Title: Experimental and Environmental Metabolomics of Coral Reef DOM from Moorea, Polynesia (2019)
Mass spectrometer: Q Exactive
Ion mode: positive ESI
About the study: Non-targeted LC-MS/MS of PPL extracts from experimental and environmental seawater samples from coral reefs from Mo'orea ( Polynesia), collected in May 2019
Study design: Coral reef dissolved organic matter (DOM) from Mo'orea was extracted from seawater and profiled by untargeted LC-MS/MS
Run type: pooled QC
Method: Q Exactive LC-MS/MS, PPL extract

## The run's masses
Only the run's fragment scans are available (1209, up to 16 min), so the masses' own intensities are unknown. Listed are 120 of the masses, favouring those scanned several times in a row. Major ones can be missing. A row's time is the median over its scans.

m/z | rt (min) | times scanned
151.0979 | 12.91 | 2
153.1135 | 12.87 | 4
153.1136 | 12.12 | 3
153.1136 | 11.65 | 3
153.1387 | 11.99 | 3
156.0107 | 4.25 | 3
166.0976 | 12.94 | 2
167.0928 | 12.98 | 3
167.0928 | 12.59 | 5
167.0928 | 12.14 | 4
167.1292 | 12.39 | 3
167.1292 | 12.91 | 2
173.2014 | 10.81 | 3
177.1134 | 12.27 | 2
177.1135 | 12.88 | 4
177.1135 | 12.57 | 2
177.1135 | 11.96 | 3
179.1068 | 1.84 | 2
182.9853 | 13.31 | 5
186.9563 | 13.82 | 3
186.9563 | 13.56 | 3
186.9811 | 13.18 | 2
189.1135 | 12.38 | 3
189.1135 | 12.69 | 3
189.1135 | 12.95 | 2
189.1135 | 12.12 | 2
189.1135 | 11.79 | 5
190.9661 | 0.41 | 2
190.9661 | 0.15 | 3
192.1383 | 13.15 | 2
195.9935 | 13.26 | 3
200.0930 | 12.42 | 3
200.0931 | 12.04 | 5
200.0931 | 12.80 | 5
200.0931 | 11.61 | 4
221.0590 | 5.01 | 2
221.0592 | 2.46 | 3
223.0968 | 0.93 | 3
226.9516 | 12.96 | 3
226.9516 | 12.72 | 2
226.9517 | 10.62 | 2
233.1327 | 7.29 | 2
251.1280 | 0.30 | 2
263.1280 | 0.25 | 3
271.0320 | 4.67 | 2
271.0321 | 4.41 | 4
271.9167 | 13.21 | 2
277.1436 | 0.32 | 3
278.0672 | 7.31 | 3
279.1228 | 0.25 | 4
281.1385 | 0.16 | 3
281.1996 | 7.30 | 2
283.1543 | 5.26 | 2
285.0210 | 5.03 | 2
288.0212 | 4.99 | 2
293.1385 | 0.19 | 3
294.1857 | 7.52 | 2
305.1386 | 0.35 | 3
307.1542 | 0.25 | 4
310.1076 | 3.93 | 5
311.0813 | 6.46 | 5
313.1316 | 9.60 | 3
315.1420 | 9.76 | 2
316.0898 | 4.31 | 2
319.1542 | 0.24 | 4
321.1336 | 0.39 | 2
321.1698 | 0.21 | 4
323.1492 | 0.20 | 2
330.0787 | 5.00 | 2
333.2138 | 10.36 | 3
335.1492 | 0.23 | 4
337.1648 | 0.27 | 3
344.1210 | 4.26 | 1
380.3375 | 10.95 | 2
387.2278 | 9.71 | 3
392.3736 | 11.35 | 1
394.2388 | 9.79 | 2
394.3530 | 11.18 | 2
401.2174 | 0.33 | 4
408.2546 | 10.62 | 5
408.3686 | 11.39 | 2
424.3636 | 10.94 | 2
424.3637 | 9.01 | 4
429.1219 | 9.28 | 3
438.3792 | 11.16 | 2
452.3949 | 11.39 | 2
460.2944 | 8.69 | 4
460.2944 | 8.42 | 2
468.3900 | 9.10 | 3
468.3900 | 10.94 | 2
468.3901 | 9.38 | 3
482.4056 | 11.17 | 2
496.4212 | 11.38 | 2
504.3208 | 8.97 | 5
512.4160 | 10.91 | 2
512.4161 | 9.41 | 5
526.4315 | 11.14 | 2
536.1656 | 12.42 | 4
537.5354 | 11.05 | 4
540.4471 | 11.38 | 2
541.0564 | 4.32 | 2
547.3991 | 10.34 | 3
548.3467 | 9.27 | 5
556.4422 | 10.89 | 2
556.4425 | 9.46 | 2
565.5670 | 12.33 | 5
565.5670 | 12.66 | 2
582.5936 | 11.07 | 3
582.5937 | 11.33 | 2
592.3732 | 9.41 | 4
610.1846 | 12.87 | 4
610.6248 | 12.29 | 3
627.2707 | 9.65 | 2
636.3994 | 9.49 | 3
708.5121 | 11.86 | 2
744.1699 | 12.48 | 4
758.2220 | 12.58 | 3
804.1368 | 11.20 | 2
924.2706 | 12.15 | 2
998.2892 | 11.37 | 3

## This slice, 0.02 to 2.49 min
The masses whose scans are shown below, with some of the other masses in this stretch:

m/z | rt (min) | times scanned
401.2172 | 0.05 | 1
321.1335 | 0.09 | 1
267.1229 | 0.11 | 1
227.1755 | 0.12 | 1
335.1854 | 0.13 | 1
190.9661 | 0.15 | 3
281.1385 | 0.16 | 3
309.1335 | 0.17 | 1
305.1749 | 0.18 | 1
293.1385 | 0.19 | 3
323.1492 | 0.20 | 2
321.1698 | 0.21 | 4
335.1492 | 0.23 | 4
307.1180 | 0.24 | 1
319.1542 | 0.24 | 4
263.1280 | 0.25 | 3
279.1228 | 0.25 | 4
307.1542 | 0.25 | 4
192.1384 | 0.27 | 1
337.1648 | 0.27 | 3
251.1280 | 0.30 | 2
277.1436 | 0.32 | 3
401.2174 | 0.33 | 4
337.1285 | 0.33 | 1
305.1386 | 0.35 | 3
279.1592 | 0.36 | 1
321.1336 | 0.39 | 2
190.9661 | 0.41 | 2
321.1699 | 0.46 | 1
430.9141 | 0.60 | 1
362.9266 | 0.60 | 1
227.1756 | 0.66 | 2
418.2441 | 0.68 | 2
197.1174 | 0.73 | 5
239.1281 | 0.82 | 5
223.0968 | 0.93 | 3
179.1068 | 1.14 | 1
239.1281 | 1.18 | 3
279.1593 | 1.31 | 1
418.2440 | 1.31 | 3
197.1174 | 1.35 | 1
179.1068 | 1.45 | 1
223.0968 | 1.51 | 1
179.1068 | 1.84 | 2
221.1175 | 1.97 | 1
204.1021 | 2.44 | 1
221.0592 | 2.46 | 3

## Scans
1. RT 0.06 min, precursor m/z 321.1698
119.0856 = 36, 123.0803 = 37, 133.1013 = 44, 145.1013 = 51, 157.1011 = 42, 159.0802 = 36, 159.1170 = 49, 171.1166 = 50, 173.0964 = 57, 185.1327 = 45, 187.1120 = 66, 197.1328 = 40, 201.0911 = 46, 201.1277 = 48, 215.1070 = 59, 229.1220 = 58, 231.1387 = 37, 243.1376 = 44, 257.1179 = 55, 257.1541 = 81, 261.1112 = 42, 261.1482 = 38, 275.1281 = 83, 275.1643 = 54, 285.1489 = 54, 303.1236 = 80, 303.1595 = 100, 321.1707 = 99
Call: Ion C18H25O5+, likely [M+H]+ of C18H24O5; structure open.
Peaks: 321.1707 C18H25O5+ (precursor); 303.1595 C18H23O4+ loss of H2O; 285.1489 C18H21O3+ loss of 2 H2O; 275.1643 C17H23O3+ loss of CH2O2; 275.1281 C16H19O4+ loss of C2H6O; 261.1482 C16H21O3+ loss of C2H4O2; 257.1541 C17H21O2+ loss of CH2O2 + H2O; 257.1179 C16H17O3+; 243.1376 C16H19O2+ loss of C2H6O3; 231.1387 C15H19O2+ loss of C3H6O3; 229.1220 C15H17O2+ loss of C3H8O3; 215.1070 C14H15O2+; 201.1277 C14H17O+; 201.0911 C13H13O2+; 197.1328 C15H17+; 187.1120 C13H15O+; 185.1327 C14H17+; 173.0964 C12H13O+; 171.1166 C13H15+; 159.1170 C12H15+; 159.0802 C11H11O+; 157.1011 C12H13+; 145.1013 C11H13+; 133.1013 C10H13+; 123.0803 C8H11O+; 119.0856 C9H11+

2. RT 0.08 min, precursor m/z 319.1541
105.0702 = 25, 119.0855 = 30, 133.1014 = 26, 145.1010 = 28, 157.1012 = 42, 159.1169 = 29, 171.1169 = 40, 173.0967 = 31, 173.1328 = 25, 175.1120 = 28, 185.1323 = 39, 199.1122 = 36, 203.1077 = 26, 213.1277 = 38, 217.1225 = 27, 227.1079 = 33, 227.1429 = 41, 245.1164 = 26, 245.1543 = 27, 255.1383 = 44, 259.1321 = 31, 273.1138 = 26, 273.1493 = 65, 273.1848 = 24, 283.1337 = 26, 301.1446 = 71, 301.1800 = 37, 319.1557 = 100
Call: Composition C18H23O5+; not identified further.
Peaks: 319.1557 C18H23O5+ (precursor); 301.1446 C18H21O4+ loss of H2O; 283.1337 C18H19O3+ loss of 2 H2O; 273.1493 C17H21O3+ loss of CH2O2; 255.1383 C17H19O2+ loss of CH2O2 + H2O; 245.1543 C16H21O2+ loss of C2H2O3; 227.1429 C16H19O+ loss of C2H4O4; 227.1079 C15H15O2+ loss of C3H8O3; 217.1225 C14H17O2+; 213.1277 C15H17O+; 203.1077 C13H15O2+; 199.1122 C14H15O+; 185.1323 C14H17+; 175.1120 C12H15O+; 173.1328 C13H17+; 173.0967 C12H13O+; 171.1169 C13H15+; 159.1169 C12H15+; 157.1012 C12H13+; 145.1010 C11H13+; 133.1014 C10H13+; 119.0855 C9H11+; 105.0702 C8H9+

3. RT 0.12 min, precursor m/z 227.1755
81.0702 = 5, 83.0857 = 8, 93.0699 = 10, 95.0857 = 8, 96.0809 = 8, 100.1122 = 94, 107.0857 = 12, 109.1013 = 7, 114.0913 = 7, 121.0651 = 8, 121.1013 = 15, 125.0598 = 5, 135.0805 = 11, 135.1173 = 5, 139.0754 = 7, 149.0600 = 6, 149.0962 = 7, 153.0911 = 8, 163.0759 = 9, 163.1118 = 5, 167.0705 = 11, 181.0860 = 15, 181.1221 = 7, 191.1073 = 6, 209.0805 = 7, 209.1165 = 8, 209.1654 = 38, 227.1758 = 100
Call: Ion formula probably C12H23N2O2+.
Peaks: 227.1758 C12H23N2O2+ (precursor); 209.1654 C12H21N2O+ loss of H2O; 181.1221 C11H17O2+ loss of CH6N2; 163.1118 C11H15O+; 153.0911 C9H13O2+ loss of C3H10N2; 149.0962 C10H13O+; 139.0754 C8H11O2+ loss of C4H12N2; 135.1173 C10H15+ loss of C2H8N2O2; 135.0805 C9H11O+; 125.0598 C7H9O2+; 121.1013 C9H13+; 121.0651 C8H9O+; 114.0913 C6H12NO+; 109.1013 C8H13+; 107.0857 C8H11+; 100.1122 C6H14N+; 96.0809 C6H10N+; 95.0857 C7H11+; 93.0699 C7H9+; 83.0857 C6H11+; 81.0702 C6H9+

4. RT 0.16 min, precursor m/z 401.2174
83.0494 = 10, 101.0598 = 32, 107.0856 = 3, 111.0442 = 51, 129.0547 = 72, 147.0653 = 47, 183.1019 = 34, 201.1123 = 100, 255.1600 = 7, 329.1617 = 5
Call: Composition C20H33O8+; not identified further. Class: Carboxylic acids and derivatives.
Peaks: 255.1600 C14H23O4+; 201.1123 C10H17O4+; 183.1019 C10H15O3+; 147.0653 C6H11O4+; 129.0547 C6H9O3+; 111.0442 C6H7O2+; 101.0598 C5H9O2+; 83.0494 C5H7O+

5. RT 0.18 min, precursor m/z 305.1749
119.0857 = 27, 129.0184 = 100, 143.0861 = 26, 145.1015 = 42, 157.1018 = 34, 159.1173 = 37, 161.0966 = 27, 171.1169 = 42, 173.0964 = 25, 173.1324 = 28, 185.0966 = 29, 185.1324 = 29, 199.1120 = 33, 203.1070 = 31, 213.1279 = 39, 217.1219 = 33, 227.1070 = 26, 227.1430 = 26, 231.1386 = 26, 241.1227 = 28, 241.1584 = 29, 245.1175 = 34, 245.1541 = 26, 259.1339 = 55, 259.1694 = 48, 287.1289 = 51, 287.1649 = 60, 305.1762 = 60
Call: Composition C18H25O4+; not identified further.
Peaks: 305.1762 C18H25O4+ (precursor); 287.1649 C18H23O3+ loss of H2O; 259.1694 C17H23O2+ loss of CH2O2; 259.1339 C16H19O3+ loss of C2H6O; 245.1541 C16H21O2+ loss of C2H4O2; 245.1175 C15H17O3+ loss of C3H8O; 241.1584 C17H21O+ loss of CH2O2 + H2O; 241.1227 C16H17O2+; 231.1386 C15H19O2+ loss of C3H6O2; 227.1430 C16H19O+ loss of C2H6O3; 227.1070 C15H15O2+; 217.1219 C14H17O2+ loss of C4H8O2; 213.1279 C15H17O+ loss of C3H8O3; 203.1070 C13H15O2+; 199.1120 C14H15O+; 185.1324 C14H17+; 185.0966 C13H13O+; 173.1324 C13H17+; 173.0964 C12H13O+; 171.1169 C13H15+; 161.0966 C11H13O+; 159.1173 C12H15+; 157.1018 C12H13+; 145.1015 C11H13+; 143.0861 C11H11+; 129.0184 C5H5O4+; 119.0857 C9H11+

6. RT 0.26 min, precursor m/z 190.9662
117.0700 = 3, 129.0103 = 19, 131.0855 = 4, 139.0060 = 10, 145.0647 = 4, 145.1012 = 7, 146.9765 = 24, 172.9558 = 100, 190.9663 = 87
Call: Ion C7H5Cl2O2+, likely [M+H]+ of C7H4Cl2O2; structure open. Class: Benzene and substituted derivatives.
Structure candidates for C7H4Cl2O2 [M+H]+, most likely first: 2,4-Dichlorobenzoic acid, O=C(O)c1ccc(Cl)cc1Cl, p=0.30; 2,6-dichlorobenzoic acid, O=C(O)c1c(Cl)cccc1Cl, p=0.10; 2,5-dichlorobenzoic acid, O=C(O)c1cc(Cl)ccc1Cl, p=0.09; 3,4-dichlorobenzoic acid, O=C(O)c1ccc(Cl)c(Cl)c1, p=0.05; 2,3-dichlorobenzoic acid, O=C(O)c1cccc(Cl)c1Cl, p=0.05; none of these, p=0.41
Peaks: 190.9663 C7H5Cl2O2+ (precursor); 172.9558 C7H3Cl2O+ loss of H2O; 146.9765 C6H5Cl2+ loss of CO2

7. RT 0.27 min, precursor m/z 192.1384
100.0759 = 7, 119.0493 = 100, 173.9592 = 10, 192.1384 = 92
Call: Composition C12H18NO+; not identified further. Class: Benzene and substituted derivatives.
Peaks: 192.1384 C12H18NO+ (precursor); 119.0493 C8H7O+ loss of C4H11N; 100.0759 C5H10NO+ loss of C7H8

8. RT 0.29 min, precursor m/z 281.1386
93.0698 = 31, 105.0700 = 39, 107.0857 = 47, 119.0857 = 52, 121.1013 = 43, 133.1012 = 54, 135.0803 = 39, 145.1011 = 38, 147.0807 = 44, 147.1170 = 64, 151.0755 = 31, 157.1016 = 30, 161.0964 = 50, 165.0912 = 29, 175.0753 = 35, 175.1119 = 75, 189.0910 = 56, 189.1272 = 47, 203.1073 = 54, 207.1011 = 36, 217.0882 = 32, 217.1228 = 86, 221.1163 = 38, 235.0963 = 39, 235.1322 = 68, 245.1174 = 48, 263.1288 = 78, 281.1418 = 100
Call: Level 3: related to the [M+H-H2O]+ ion of artemisinin, CC1CCC2C(C)C(=O)OC3OC4(C)CCC1C32OO4, with +O (+15.9949 Da). (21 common, 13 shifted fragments) Ion formula C15H21O5+. Treat the relationship as a lead only.
Peaks: 281.1418 C15H21O5+ (precursor); 263.1288 C15H19O4+ loss of H2O; 245.1174 C15H17O3+ loss of 2 H2O; 235.1322 C14H19O3+ loss of CH2O2; 217.1228 C14H17O2+ loss of CH2O2 + H2O; 207.1011 C12H15O3+ loss of C3H6O2; 203.1073 C13H15O2+ loss of C2H6O3; 189.1272 C13H17O+ loss of C2H4O4; 189.0910 C12H13O2+ loss of C3H8O3; 175.1119 C12H15O+; 175.0753 C11H11O2+; 165.0912 C10H13O2+; 161.0964 C11H13O+; 151.0755 C9H11O2+; 147.0807 C10H11O+; 145.1011 C11H13+; 135.0803 C9H11O+; 133.1012 C10H13+; 121.1013 C9H13+; 119.0857 C9H11+; 107.0857 C8H11+; 105.0700 C8H9+; 93.0698 C7H9+

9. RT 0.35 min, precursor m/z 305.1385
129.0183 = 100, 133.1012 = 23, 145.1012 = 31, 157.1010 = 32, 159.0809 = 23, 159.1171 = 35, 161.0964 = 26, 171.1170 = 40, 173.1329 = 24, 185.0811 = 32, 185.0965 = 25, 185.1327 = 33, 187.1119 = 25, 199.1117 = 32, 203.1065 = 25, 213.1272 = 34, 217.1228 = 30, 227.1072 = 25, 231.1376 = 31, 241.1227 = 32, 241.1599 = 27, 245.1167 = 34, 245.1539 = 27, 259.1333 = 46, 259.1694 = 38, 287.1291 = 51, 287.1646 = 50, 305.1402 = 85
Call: Composition C17H21O5+; not identified further.
Peaks: 305.1402 C17H21O5+ (precursor); 287.1291 C17H19O4+ loss of H2O; 259.1333 C16H19O3+ loss of CH2O2; 245.1167 C15H17O3+ loss of C2H4O2; 241.1227 C16H17O2+ loss of CH2O2 + H2O; 231.1376 C15H19O2+ loss of C2H2O3; 227.1072 C15H15O2+ loss of C2H6O3; 217.1228 C14H17O2+ loss of C3H4O3; 213.1272 C15H17O+ loss of C2H4O4; 203.1065 C13H15O2+; 199.1117 C14H15O+; 187.1119 C13H15O+; 185.1327 C14H17+; 185.0965 C13H13O+; 185.0811 C9H13O4+; 173.1329 C13H17+; 171.1170 C13H15+; 161.0964 C11H13O+; 159.1171 C12H15+; 159.0809 C11H11O+; 157.1010 C12H13+; 145.1012 C11H13+; 133.1012 C10H13+; 129.0183 C5H5O4+

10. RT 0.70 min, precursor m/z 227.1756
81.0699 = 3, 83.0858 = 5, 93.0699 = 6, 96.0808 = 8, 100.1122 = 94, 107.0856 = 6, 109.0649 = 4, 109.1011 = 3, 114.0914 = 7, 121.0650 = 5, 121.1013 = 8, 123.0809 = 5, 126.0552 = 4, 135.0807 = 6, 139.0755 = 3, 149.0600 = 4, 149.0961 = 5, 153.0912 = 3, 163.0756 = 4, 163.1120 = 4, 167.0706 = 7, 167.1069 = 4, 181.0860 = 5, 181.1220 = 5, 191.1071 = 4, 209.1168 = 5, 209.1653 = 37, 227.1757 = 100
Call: Ion formula probably C12H23N2O2+.
Peaks: 227.1757 C12H23N2O2+ (precursor); 209.1653 C12H21N2O+ loss of H2O; 181.1220 C11H17O2+ loss of CH6N2; 167.1069 C10H15O2+ loss of C2H8N2; 163.1120 C11H15O+; 149.0961 C10H13O+; 135.0807 C9H11O+; 126.0552 C6H8NO2+; 123.0809 C8H11O+; 121.1013 C9H13+; 121.0650 C8H9O+; 114.0914 C6H12NO+; 109.0649 C7H9O+; 107.0856 C8H11+; 100.1122 C6H14N+; 96.0808 C6H10N+; 93.0699 C7H9+; 83.0858 C6H11+

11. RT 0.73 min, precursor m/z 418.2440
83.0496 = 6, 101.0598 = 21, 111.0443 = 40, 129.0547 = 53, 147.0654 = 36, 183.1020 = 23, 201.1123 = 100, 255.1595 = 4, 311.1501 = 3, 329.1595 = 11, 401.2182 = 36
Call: Level 3: C20H32O8 | [M+NH4]+ | (AA-BD)2 cylic or isomer | C1CCC(=O)OCCCCOC(=O)CCCCC(=O)OCCCCOC(=O)C1.
Peaks: 401.2182 C20H33O8+ loss of NH3; 255.1595 C14H23O4+; 201.1123 C10H17O4+; 183.1020 C10H15O3+; 147.0654 C6H11O4+; 129.0547 C6H9O3+; 111.0443 C6H7O2+; 101.0598 C5H9O2+; 83.0496 C5H7O+

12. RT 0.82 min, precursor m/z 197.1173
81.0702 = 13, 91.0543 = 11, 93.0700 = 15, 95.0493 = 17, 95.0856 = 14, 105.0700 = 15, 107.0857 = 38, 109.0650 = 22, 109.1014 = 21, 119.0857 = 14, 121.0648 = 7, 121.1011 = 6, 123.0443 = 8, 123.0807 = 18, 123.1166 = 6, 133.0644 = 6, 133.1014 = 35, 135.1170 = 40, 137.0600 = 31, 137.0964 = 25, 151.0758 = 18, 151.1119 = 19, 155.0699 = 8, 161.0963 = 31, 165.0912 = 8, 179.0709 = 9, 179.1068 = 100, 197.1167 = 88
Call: [M+H]+ of C11H16O3. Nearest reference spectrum Loliolide, C12=CC(=O)OC1(C)CC(O)CC2(C)C; the fit is partial, so an isomer is as likely. Compound class: Benzofurans.
Peaks: 197.1167 C11H17O3+ (precursor); 179.1068 C11H15O2+ loss of H2O; 161.0963 C11H13O+ loss of 2 H2O; 151.1119 C10H15O+ loss of CH2O2; 151.0758 C9H11O2+ loss of C2H6O; 137.0964 C9H13O+ loss of C2H4O2; 137.0600 C8H9O2+ loss of C3H8O; 135.1170 C10H15+ loss of CH2O3; 133.1014 C10H13+ loss of CH2O2 + H2O; 123.1166 C9H15+ loss of C2H2O3; 123.0807 C8H11O+ loss of C3H6O2; 123.0443 C7H7O2+ loss of C4H10O; 121.0648 C8H9O+ loss of C3H8O2; 119.0857 C9H11+ loss of C2H6O3; 109.1014 C8H13+ loss of C3H4O3; 109.0650 C7H9O+ loss of C4H8O2; 107.0857 C8H11+ loss of C3H6O3; 105.0700 C8H9+ loss of C3H8O3; 95.0856 C7H11+; 95.0493 C6H7O+; 93.0700 C7H9+; 91.0543 C7H7+; 81.0702 C6H9+

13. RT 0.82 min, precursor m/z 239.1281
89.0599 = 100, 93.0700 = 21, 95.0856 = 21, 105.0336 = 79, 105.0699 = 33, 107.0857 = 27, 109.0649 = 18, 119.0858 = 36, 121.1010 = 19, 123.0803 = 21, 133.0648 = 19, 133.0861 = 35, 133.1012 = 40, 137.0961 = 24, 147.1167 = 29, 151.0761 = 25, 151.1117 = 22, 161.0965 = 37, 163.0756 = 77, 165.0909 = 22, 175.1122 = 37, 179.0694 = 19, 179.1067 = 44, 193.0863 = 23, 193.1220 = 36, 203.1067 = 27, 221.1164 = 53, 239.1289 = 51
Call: Ion C13H19O4+, likely [M+H]+ of C13H18O4; structure open.
Peaks: 239.1289 C13H19O4+ (precursor); 203.1067 C13H15O2+ loss of 2 H2O; 193.1220 C12H17O2+ loss of CH2O2; 193.0863 C11H13O3+ loss of C2H6O; 179.1067 C11H15O2+ loss of C2H4O2; 175.1122 C12H15O+ loss of CH2O2 + H2O; 165.0909 C10H13O2+ loss of C3H6O2; 163.0756 C10H11O2+ loss of C3H8O2; 161.0965 C11H13O+ loss of C2H6O3; 151.1117 C10H15O+ loss of C3H4O3; 151.0761 C9H11O2+ loss of C4H8O2; 147.1167 C11H15+ loss of C2H4O4; 137.0961 C9H13O+; 133.1012 C10H13+; 133.0861 C6H13O3+; 133.0648 C9H9O+; 123.0803 C8H11O+; 121.1010 C9H13+; 119.0858 C9H11+; 109.0649 C7H9O+; 107.0857 C8H11+; 105.0699 C8H9+; 105.0336 C7H5O+; 95.0856 C7H11+; 93.0700 C7H9+; 89.0599 C4H9O2+

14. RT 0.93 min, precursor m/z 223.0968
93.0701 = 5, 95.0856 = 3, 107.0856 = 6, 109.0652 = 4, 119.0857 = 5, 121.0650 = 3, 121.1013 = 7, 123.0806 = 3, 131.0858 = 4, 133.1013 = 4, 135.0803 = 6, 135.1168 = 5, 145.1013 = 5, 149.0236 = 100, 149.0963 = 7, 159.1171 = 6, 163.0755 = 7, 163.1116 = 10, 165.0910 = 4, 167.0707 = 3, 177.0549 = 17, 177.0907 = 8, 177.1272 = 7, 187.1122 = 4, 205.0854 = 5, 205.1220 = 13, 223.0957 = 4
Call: Composition C12H15O4+; not identified further.
Peaks: 223.0957 C12H15O4+ (precursor); 205.0854 C12H13O3+ loss of H2O; 177.0907 C11H13O2+ loss of CH2O2; 177.0549 C10H9O3+ loss of C2H6O; 165.0910 C10H13O2+ loss of C2H2O2; 163.0755 C10H11O2+ loss of C2H4O2; 149.0963 C10H13O+ loss of C2H2O3; 149.0236 C8H5O3+ loss of C4H10O; 145.1013 C11H13+ loss of CH2O4; 135.1168 C10H15+ loss of C2O4; 135.0803 C9H11O+ loss of C3H4O3; 133.1013 C10H13+ loss of C2H2O4; 121.1013 C9H13+; 119.0857 C9H11+; 107.0856 C8H11+; 93.0701 C7H9+

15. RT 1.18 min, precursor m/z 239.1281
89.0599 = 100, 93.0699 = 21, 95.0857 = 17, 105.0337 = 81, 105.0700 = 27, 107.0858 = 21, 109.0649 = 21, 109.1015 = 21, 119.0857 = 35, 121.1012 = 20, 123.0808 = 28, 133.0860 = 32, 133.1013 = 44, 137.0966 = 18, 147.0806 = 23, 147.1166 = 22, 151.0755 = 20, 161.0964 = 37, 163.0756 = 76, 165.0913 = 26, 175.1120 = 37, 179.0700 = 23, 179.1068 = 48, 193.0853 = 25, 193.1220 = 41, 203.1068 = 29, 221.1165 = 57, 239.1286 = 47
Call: Ion C13H19O4+, likely [M+H]+ of C13H18O4; structure open.
Peaks: 239.1286 C13H19O4+ (precursor); 203.1068 C13H15O2+ loss of 2 H2O; 193.1220 C12H17O2+ loss of CH2O2; 193.0853 C11H13O3+ loss of C2H6O; 179.1068 C11H15O2+ loss of C2H4O2; 179.0700 C10H11O3+ loss of C3H8O; 175.1120 C12H15O+ loss of CH2O2 + H2O; 165.0913 C10H13O2+ loss of C3H6O2; 163.0756 C10H11O2+ loss of C3H8O2; 161.0964 C11H13O+ loss of C2H6O3; 151.0755 C9H11O2+ loss of C4H8O2; 147.1166 C11H15+ loss of C2H4O4; 147.0806 C10H11O+ loss of C3H8O3; 137.0966 C9H13O+; 133.1013 C10H13+; 133.0860 C6H13O3+; 123.0808 C8H11O+; 121.1012 C9H13+; 119.0857 C9H11+; 109.1015 C8H13+; 109.0649 C7H9O+; 107.0858 C8H11+; 105.0700 C8H9+; 105.0337 C7H5O+; 95.0857 C7H11+; 93.0699 C7H9+; 89.0599 C4H9O2+

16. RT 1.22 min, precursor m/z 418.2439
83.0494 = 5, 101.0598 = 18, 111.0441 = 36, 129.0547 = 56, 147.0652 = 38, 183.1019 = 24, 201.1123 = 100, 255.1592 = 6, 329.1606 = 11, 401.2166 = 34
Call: [M+NH4]+ of C20H32O8. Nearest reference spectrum (AA-BD)2 cylic, O=C1CCCCC(=O)OCCCCOC(=O)CCCCC(=O)OCCCCO1; the fit is partial, so an isomer is as likely.
Peaks: 401.2166 C20H33O8+ loss of NH3; 255.1592 C14H23O4+; 201.1123 C10H17O4+; 183.1019 C10H15O3+; 147.0652 C6H11O4+; 129.0547 C6H9O3+; 111.0441 C6H7O2+; 101.0598 C5H9O2+; 83.0494 C5H7O+

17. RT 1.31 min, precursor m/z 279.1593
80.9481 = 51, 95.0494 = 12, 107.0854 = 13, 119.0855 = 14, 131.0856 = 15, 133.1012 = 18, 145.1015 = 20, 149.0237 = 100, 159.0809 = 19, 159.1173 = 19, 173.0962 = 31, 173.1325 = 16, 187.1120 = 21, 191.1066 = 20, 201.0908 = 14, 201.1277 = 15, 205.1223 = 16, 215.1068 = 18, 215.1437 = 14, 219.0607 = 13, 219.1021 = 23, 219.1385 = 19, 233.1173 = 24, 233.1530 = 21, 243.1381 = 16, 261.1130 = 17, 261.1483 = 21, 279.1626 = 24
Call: Ion C16H23O4+, likely [M+H]+ of C16H22O4; structure open.
Structure candidates for C16H22O4 [M+H]+, most likely first: Dibutyl phthalate, CCCCOC(=O)c1ccccc1C(=O)OCCCC, p=0.17; MEHP, CCCCC(CC)COC(=O)c1ccccc1C(=O)O, p=0.04; Diisobutyl phthalate, CC(C)COC(=O)c1ccccc1C(=O)OCC(C)C, p=0.04; none of these, p=0.75
Peaks: 279.1626 C16H23O4+ (precursor); 261.1483 C16H21O3+ loss of H2O; 243.1381 C16H19O2+ loss of 2 H2O; 233.1530 C15H21O2+ loss of CH2O2; 233.1173 C14H17O3+ loss of C2H6O; 219.1385 C14H19O2+ loss of C2H4O2; 219.1021 C13H15O3+ loss of C3H8O; 215.1437 C15H19O+ loss of CH2O2 + H2O; 215.1068 C14H15O2+; 205.1223 C13H17O2+ loss of C3H6O2; 201.1277 C14H17O+ loss of C2H6O3; 201.0908 C13H13O2+; 191.1066 C12H15O2+ loss of C4H8O2; 187.1120 C13H15O+ loss of C3H8O3; 173.1325 C13H17+; 173.0962 C12H13O+; 159.1173 C12H15+; 159.0809 C11H11O+; 149.0237 C8H5O3+; 145.1015 C11H13+; 133.1012 C10H13+; 131.0856 C10H11+; 119.0855 C9H11+; 107.0854 C8H11+; 95.0494 C6H7O+

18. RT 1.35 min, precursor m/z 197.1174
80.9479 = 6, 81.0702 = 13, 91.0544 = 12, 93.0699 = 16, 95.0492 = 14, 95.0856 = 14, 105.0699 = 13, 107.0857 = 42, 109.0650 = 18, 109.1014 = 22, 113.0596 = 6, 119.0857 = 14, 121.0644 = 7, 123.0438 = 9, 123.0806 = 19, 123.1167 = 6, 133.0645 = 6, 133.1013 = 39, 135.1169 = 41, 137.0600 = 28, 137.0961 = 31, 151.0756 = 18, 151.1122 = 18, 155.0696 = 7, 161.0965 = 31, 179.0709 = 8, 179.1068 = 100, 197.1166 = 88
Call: Formula C11H16O3, ion [M+H]+. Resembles Loliolide (CC1(C)CC(O)CC2(C)OC(=O)C=C12) but not peak for peak; possibly an isomer. (Organoheterocyclic compounds > Benzofurans).
Peaks: 197.1166 C11H17O3+ (precursor); 179.1068 C11H15O2+ loss of H2O; 161.0965 C11H13O+ loss of 2 H2O; 151.1122 C10H15O+ loss of CH2O2; 151.0756 C9H11O2+ loss of C2H6O; 137.0961 C9H13O+ loss of C2H4O2; 137.0600 C8H9O2+ loss of C3H8O; 135.1169 C10H15+ loss of CH2O3; 133.1013 C10H13+ loss of CH2O2 + H2O; 123.1167 C9H15+ loss of C2H2O3; 123.0806 C8H11O+ loss of C3H6O2; 123.0438 C7H7O2+ loss of C4H10O; 121.0644 C8H9O+ loss of C3H8O2; 119.0857 C9H11+ loss of C2H6O3; 113.0596 C6H9O2+ loss of C5H8O; 109.1014 C8H13+ loss of C3H4O3; 109.0650 C7H9O+ loss of C4H8O2; 107.0857 C8H11+ loss of C3H6O3; 105.0699 C8H9+ loss of C3H8O3; 95.0856 C7H11+; 95.0492 C6H7O+; 93.0699 C7H9+; 91.0544 C7H7+; 81.0702 C6H9+

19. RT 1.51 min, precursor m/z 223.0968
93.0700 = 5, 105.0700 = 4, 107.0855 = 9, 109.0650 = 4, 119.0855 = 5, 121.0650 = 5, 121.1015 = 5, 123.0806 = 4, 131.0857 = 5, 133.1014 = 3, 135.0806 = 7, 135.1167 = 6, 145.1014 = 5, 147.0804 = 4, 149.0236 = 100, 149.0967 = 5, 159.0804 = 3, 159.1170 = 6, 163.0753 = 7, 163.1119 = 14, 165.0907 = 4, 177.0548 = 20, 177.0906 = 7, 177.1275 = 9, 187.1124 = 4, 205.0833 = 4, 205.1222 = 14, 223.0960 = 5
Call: Composition C12H15O4+; not identified further.
Peaks: 223.0960 C12H15O4+ (precursor); 177.0906 C11H13O2+ loss of CH2O2; 177.0548 C10H9O3+ loss of C2H6O; 165.0907 C10H13O2+ loss of C2H2O2; 163.0753 C10H11O2+ loss of C2H4O2; 149.0967 C10H13O+ loss of C2H2O3; 149.0236 C8H5O3+ loss of C4H10O; 145.1014 C11H13+ loss of CH2O4; 135.1167 C10H15+ loss of C2O4; 135.0806 C9H11O+ loss of C3H4O3; 131.0857 C10H11+ loss of C2H4O4; 121.1015 C9H13+; 121.0650 C8H9O+; 119.0855 C9H11+; 107.0855 C8H11+; 105.0700 C8H9+; 93.0700 C7H9+

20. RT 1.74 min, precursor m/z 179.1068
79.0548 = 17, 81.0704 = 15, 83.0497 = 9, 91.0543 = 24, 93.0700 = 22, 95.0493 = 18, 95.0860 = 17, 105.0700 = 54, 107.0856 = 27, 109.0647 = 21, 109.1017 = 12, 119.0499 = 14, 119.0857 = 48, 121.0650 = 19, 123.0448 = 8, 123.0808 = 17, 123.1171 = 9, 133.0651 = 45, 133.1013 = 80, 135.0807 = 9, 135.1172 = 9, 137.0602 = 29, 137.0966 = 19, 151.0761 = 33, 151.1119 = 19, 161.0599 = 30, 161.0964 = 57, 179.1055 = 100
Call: Composition C11H15O2+; not identified further.
Peaks: 179.1055 C11H15O2+ (precursor); 161.0964 C11H13O+ loss of H2O; 151.1119 C10H15O+ loss of CO; 151.0761 C9H11O2+ loss of C2H4; 137.0966 C9H13O+ loss of C2H2O; 137.0602 C8H9O2+ loss of C3H6; 135.1172 C10H15+ loss of CO2; 135.0807 C9H11O+ loss of C2H4O; 133.1013 C10H13+ loss of CH2O2; 133.0651 C9H9O+ loss of C2H6O; 123.1171 C9H15+ loss of C2O2; 123.0808 C8H11O+ loss of C3H4O; 123.0448 C7H7O2+ loss of C4H8; 121.0650 C8H9O+ loss of C3H6O; 119.0857 C9H11+ loss of C2H4O2; 119.0499 C8H7O+ loss of C3H8O; 109.1017 C8H13+ loss of C3H2O2; 109.0647 C7H9O+ loss of C4H6O; 107.0856 C8H11+ loss of C3H4O2; 105.0700 C8H9+ loss of C3H6O2; 95.0860 C7H11+ loss of C4H4O2; 95.0493 C6H7O+ loss of C5H8O; 93.0700 C7H9+ loss of C4H6O2; 91.0543 C7H7+ loss of C4H8O2; 83.0497 C5H7O+ loss of C6H8O; 81.0704 C6H9+ loss of C5H6O2; 79.0548 C6H7+

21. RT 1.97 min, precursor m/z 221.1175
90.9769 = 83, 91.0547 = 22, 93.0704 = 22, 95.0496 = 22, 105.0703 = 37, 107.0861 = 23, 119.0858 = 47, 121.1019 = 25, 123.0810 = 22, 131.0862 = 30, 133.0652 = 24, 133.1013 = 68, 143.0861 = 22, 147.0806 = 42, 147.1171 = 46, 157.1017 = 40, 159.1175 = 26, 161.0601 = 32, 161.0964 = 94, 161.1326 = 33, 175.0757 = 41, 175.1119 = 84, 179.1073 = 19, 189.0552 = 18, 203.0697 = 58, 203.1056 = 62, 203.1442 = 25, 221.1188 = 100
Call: Composition C13H17O3+; not identified further.
Peaks: 221.1188 C13H17O3+ (precursor); 179.1073 C11H15O2+ loss of C2H2O; 175.1119 C12H15O+ loss of CH2O2; 175.0757 C11H11O2+ loss of C2H6O; 161.0964 C11H13O+ loss of C2H4O2; 161.0601 C10H9O2+ loss of C3H8O; 159.1175 C12H15+ loss of CH2O3; 157.1017 C12H13+ loss of CH2O2 + H2O; 147.1171 C11H15+ loss of C2H2O3; 147.0806 C10H11O+ loss of C3H6O2; 143.0861 C11H11+ loss of C2H6O3; 133.1013 C10H13+ loss of C3H4O3; 133.0652 C9H9O+ loss of C4H8O2; 131.0862 C10H11+ loss of C3H6O3; 123.0810 C8H11O+ loss of C5H6O2; 121.1019 C9H13+; 119.0858 C9H11+; 107.0861 C8H11+; 105.0703 C8H9+; 95.0496 C6H7O+; 93.0704 C7H9+; 91.0547 C7H7+

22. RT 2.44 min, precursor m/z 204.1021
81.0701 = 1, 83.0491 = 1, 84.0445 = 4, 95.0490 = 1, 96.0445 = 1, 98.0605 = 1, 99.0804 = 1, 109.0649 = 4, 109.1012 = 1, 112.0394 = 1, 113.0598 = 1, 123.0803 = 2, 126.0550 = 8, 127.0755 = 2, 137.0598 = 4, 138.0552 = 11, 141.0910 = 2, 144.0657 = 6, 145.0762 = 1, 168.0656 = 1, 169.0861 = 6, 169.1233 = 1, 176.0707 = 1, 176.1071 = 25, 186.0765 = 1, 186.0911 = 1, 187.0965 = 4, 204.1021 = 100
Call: Composition C12H14NO2+; not identified further.
Peaks: 204.1021 C12H14NO2+ (precursor); 186.0911 C12H12NO+ loss of H2O; 176.1071 C11H14NO+ loss of CO; 138.0552 C7H8NO2+ loss of C5H6; 137.0598 C8H9O2+ loss of C4H5N; 127.0755 C7H11O2+ loss of C5H3N; 126.0550 C6H8NO2+ loss of C6H6; 123.0803 C8H11O+ loss of C4H3NO; 109.0649 C7H9O+ loss of C5H5NO; 98.0605 C5H8NO+; 95.0490 C6H7O+; 84.0445 C4H6NO+; 83.0491 C5H7O+; 81.0701 C6H9+

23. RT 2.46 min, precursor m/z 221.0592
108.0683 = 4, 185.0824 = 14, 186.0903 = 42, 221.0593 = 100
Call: Ion C10H10ClN4+, likely [M+H]+ of C10H9ClN4; structure open.
Structure candidates for C10H9ClN4 [M+H]+, most likely first: 4-N-(6-chloropyridazin-3-yl)benzene-1,4-diamine, Nc1ccc(Nc2ccc(Cl)nn2)cc1, p=0.15; 4-N-(5-chloropyrimidin-2-yl)benzene-1,4-diamine, Nc1ccc(Nc2ncc(Cl)cn2)cc1, p=0.04; Nc1ccc(Nc2nccc(Cl)n2)cc1 (in silico), p=0.03; none of these, p=0.78
Peaks: 221.0593 C10H10ClN4+ (precursor); 186.0903 C10H10N4+•; 185.0824 C10H9N4+ loss of HCl; 108.0683 C6H8N2+•

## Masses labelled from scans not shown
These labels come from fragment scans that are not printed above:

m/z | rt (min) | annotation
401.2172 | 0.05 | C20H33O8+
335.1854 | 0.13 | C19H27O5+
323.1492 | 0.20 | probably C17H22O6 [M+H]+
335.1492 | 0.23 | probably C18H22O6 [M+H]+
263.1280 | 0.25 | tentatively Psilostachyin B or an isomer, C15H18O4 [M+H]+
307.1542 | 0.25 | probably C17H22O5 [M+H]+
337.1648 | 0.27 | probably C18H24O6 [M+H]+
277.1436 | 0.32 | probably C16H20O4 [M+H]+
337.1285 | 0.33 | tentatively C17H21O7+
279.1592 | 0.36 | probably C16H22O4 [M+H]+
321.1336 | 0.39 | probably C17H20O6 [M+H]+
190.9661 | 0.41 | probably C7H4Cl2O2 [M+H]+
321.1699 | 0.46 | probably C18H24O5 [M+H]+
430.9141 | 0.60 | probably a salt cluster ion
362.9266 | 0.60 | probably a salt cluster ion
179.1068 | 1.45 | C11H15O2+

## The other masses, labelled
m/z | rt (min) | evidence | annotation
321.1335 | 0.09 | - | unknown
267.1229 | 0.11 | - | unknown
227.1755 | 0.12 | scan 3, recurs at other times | tentatively C12H23N2O2+ (perhaps background, or a peak's tail)
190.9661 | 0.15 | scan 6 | probably C7H4Cl2O2 [M+H]+
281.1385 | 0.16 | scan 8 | C15H21O5+
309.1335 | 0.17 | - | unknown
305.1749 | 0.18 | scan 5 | C18H25O4+
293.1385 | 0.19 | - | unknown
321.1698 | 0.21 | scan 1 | probably C18H24O5 [M+H]+
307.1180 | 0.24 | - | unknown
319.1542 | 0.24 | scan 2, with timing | probably [M+H-H2O]+ of the molecule that gives 337.1648 (C18H24O6)
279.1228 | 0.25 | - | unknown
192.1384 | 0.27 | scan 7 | C12H18NO+
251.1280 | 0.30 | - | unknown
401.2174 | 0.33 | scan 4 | C20H33O8+
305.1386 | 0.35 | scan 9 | C17H21O5+
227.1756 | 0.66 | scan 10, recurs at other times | tentatively C12H23N2O2+ (perhaps background, or a peak's tail)
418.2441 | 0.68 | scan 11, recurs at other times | tentatively (AA-BD)2 cylic or an isomer, C20H32O8 [M+NH4]+, usually a lab contaminant (perhaps background, or a peak's tail)
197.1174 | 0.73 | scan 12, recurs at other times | tentatively Loliolide or an isomer, C11H16O3 [M+H]+ (perhaps background, or a peak's tail)
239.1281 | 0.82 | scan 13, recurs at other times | probably C13H18O4 [M+H]+ (perhaps background, or a peak's tail)
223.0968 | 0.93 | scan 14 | C12H15O4+
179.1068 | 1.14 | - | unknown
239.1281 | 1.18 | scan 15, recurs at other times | probably C13H18O4 [M+H]+ (perhaps background, or a peak's tail)
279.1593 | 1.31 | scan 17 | probably C16H22O4 [M+H]+
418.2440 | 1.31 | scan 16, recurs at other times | tentatively (AA-BD)2 cylic or an isomer, C20H32O8 [M+NH4]+, usually a lab contaminant (perhaps background, or a peak's tail)
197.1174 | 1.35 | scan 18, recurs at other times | tentatively Loliolide or an isomer, C11H16O3 [M+H]+ (perhaps background, or a peak's tail)
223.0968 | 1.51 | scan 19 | C12H15O4+
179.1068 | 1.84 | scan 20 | C11H15O2+
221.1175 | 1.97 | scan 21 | C13H17O3+
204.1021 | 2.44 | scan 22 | C12H14NO2+
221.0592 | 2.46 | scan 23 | probably C10H9ClN4 [M+H]+

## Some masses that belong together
- At 0.27 min, 2 masses probably come from one molecule, C18H24O6: 337.1648 [M+H]+ and 319.1542 [M+H-H2O]+.